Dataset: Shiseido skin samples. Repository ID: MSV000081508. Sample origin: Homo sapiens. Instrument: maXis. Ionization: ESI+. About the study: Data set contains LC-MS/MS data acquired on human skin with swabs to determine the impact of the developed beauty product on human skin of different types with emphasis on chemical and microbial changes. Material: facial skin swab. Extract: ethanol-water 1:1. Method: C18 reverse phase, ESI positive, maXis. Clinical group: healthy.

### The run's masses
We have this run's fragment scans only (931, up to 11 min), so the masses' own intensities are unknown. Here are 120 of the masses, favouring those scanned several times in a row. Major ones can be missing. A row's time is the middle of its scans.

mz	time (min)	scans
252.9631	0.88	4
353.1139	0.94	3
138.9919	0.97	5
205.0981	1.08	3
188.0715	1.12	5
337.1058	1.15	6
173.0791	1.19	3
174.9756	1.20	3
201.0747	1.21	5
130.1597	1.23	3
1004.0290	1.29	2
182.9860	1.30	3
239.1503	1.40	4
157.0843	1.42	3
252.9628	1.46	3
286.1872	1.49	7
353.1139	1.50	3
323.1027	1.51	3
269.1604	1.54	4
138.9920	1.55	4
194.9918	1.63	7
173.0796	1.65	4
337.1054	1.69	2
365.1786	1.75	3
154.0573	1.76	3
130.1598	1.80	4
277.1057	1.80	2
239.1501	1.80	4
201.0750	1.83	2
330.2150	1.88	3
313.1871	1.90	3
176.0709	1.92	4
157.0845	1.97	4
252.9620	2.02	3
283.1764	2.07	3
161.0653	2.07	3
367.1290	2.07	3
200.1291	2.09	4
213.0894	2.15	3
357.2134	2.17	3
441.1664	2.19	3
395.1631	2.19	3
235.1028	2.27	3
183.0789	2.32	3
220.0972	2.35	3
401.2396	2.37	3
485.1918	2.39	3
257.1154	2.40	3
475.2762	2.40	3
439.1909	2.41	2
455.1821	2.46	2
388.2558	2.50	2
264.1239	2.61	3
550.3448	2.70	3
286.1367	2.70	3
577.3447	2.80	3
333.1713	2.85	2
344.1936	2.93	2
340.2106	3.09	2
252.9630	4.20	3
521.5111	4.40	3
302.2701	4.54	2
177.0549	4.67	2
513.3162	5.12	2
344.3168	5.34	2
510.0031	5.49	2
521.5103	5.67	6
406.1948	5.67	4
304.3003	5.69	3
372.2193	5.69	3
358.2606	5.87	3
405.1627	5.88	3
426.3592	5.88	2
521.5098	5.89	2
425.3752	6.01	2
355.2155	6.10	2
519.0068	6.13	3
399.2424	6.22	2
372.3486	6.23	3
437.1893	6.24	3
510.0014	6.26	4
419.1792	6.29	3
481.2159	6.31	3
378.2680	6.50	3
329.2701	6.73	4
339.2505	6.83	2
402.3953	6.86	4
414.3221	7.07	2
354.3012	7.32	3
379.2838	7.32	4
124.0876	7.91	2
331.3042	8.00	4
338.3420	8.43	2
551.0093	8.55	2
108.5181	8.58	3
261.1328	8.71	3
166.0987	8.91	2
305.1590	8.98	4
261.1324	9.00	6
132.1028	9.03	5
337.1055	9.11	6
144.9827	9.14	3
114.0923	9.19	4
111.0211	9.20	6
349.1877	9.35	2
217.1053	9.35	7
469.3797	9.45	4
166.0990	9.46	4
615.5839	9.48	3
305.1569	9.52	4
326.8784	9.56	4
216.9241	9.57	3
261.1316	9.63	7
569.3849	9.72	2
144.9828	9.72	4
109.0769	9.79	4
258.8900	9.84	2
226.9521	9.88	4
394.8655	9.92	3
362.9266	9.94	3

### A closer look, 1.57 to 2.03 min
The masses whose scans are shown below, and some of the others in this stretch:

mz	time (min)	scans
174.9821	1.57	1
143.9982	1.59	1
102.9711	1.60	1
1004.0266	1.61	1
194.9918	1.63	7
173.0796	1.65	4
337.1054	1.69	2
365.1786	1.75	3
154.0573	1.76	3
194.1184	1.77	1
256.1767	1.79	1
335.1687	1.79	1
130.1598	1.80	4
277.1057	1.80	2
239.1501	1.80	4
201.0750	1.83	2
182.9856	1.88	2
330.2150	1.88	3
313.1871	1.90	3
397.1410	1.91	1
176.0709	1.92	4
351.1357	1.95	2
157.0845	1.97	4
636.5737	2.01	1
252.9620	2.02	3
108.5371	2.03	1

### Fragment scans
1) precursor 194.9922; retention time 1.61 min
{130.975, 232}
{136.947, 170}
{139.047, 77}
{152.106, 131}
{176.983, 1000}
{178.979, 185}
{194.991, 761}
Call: Ion formula probably C6H4NaO6+. A better scan would help confirm this.

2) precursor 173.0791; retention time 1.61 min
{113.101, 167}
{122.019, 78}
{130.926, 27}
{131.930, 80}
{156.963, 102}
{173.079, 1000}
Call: Ion formula probably C6H14NaO4+. This ion alone may not settle the call.

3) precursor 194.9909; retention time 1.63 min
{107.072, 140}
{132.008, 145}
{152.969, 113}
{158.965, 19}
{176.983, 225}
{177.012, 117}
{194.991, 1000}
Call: Ion formula C6H4NaO6+; adduct and structure open. A better scan would help confirm this.

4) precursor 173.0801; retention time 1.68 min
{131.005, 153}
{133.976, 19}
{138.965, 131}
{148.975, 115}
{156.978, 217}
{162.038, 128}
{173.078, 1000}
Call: Ion formula probably C6H14NaO4+. This ion alone may not settle the call.

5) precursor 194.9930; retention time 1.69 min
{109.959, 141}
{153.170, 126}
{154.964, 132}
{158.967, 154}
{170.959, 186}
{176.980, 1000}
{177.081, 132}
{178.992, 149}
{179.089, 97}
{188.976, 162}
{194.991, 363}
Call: Reads as inorganic or metal-containing ion. A better scan would help confirm this.

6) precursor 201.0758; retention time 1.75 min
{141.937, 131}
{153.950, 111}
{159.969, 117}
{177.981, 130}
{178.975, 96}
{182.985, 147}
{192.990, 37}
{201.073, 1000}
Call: Reads as inorganic or metal-containing ion. A better scan would help confirm this.

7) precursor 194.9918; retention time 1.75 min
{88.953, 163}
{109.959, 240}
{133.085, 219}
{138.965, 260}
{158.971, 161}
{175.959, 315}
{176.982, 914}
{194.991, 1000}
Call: Ion formula C6H4NaO6+; adduct and structure open. A better scan would help confirm this.

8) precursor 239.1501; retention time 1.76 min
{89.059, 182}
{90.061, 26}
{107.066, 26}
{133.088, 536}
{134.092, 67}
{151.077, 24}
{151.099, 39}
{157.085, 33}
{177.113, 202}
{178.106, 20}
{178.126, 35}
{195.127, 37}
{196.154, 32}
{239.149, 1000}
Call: Likely pentaethylene glycol, OCCOCCOCCOCCOCCO (C10H22O6, [M+H]+). Class: Organooxygen compounds.
Peak formulas, by exact mass: m/z 239.149 precursor | m/z 177.113 C8H17O4+ (piece *CCOCCOCCOCCO) | m/z 157.085 C8H13O3+ | m/z 151.077 C9H11O2+ | m/z 133.088 C6H13O3+ (piece *CCOCCOCCO) | m/z 89.059 C4H9O2+ (piece *CCOCCO)
Structure candidates for C10H22O6 [M+H]+, most likely first: 0.85 pentaethylene glycol, OCCOCCOCCOCCOCCO | 0.15 other

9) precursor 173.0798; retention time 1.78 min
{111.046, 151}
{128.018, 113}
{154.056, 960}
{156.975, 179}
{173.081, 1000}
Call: Ion formula probably C6H14NaO4+. This ion alone may not settle the call. Some main peaks are unassigned, so the spectrum may be mixed.

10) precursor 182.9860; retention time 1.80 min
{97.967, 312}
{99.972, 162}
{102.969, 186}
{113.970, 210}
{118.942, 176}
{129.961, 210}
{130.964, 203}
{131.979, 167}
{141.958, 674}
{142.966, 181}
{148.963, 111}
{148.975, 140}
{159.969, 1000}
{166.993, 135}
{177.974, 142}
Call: Reads as inorganic or metal-containing ion. A better scan would help confirm this.

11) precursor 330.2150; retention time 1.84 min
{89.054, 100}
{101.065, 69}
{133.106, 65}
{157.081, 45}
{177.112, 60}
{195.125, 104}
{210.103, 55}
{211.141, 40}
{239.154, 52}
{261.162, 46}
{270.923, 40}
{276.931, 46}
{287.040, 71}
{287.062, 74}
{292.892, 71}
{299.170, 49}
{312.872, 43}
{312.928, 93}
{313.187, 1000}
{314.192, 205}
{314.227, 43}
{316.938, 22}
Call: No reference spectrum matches. Formula: undetermined. Precursor loses NH3 to 313.187.

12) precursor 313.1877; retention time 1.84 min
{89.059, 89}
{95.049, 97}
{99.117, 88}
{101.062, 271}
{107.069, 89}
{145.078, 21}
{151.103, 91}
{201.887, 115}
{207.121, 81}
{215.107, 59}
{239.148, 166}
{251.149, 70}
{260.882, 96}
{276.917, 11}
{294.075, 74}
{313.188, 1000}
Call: Ion formula C13H29O8+; adduct and structure open. A better scan would help confirm this.

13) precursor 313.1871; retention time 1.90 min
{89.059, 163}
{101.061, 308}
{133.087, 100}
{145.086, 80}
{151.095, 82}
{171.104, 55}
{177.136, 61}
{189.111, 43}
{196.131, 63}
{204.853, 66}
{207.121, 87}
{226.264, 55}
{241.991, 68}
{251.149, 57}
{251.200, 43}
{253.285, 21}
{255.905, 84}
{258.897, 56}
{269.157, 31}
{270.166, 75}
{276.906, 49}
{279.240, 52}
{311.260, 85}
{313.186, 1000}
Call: Likely formula C13H28O8 ([M+H]+, ion C13H29O8+). Class: Glycerolipids. A better scan would help confirm this.
Peak formulas, by exact mass: m/z 313.186 precursor | m/z 269.157 C11H25O7+ | m/z 251.149 C11H23O6+ | m/z 207.121 C9H19O5+ | m/z 151.095 C6H15O4+ | m/z 145.086 C7H13O3+ | m/z 133.087 C6H13O3+ | m/z 101.061 C5H9O2+ | m/z 89.059 C4H9O2+
Structure candidates for C13H28O8 [M+H]+, most likely first: 0.09 OCCOCCOCCOCC(O)COCCOCCO (in silico) | 0.05 pentaerythritol ethoxylate (3/4 EO/OH), OCCOCC(COCCO)(COCCO)COCCO | 0.03 OCCOCCOCCOCCOCC(O)COCCO (in silico) | 0.83 other

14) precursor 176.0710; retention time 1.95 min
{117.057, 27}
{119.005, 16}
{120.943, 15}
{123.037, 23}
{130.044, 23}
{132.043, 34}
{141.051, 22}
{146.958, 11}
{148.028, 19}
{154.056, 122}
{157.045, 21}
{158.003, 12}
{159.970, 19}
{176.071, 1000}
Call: Ion formula probably C10H10NO2+.

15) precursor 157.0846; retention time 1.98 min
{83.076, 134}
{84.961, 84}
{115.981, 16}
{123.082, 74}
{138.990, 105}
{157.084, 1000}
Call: Ion formula probably C8H13O3+. A better scan would help confirm this.

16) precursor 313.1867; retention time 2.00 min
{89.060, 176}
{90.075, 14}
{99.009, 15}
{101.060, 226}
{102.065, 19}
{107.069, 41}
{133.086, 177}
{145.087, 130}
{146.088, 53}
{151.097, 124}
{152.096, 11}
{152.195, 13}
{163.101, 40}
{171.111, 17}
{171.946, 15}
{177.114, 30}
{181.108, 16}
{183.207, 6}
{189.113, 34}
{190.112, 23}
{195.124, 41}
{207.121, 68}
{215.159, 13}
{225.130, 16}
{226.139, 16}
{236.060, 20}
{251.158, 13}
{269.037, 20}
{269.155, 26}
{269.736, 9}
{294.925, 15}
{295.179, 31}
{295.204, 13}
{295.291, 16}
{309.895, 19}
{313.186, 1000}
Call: Likely formula C13H28O8 ([M+H]+, ion C13H29O8+). Class: Glycerolipids.
Peak formulas, by exact mass: m/z 313.186 precursor | m/z 295.179 C13H27O7+ | m/z 207.121 C9H19O5+ | m/z 195.124 C8H19O5+ | m/z 181.108 C7H17O5+ | m/z 177.114 C8H17O4+ | m/z 151.097 C6H15O4+ | m/z 145.087 C7H13O3+ | m/z 133.086 C6H13O3+ | m/z 107.069 C4H11O3+ | m/z 101.060 C5H9O2+ | m/z 99.009 C4H3O3+ | m/z 89.060 C4H9O2+
Structure candidates for C13H28O8 [M+H]+, most likely first: 0.10 OCCOCCOCCOCC(O)COCCOCCO (in silico) | 0.06 pentaerythritol ethoxylate (3/4 EO/OH), OCCOCC(COCCO)(COCCO)COCCO | 0.03 OCCOCCOCCOCCOCC(O)COCCO (in silico) | 0.81 other

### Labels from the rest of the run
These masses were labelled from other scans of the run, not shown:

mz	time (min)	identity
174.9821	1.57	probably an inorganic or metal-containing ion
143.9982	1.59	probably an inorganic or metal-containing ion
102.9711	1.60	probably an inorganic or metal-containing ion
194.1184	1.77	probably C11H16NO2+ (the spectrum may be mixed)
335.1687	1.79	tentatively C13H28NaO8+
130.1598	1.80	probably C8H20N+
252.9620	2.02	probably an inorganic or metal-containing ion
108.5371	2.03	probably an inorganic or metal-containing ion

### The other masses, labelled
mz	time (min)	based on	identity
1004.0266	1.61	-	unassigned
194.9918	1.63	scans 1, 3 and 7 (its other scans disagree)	tentatively C6H4NaO6+
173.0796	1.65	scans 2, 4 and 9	tentatively C6H14NaO4+
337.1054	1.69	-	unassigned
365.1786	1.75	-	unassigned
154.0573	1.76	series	likely an ethoxylated polymer, one of a series with steps of C2H4O
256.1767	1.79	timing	probably [M+NH4]+ of the molecule that gives 239.1501 (likely pentaethylene glycol), usually a lab contaminant
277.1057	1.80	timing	probably [M+K]+ of the molecule that gives 239.1501 (likely pentaethylene glycol), usually a lab contaminant
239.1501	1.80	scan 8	likely pentaethylene glycol, C10H22O6 [M+H]+, usually a lab contaminant
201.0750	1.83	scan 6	probably an inorganic or metal-containing ion
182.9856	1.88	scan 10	probably an inorganic or metal-containing ion
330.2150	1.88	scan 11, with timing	probably [M+NH4]+ of the molecule that gives 313.1871 (C13H28O8), in a PEG-type series, so probably a contaminant
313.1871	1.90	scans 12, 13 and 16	probably C13H28O8 [M+H]+, in a PEG-type series, so probably a contaminant
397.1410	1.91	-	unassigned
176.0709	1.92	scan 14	tentatively C10H10NO2+, in a PEG-type series, so probably a contaminant
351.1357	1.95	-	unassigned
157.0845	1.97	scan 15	tentatively C8H13O3+
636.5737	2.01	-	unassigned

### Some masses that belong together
- At 1.80 min, 3 masses probably come from one molecule, likely pentaethylene glycol (C10H22O6), usually a lab contaminant: 239.1501 [M+H]+, 256.1767 [M+NH4]+ and 277.1057 [M+K]+.
- At 1.90 min, 2 masses probably come from one molecule, C13H28O8, in a PEG-type series, so probably a contaminant: 313.1871 [M+H]+ and 330.2150 [M+NH4]+.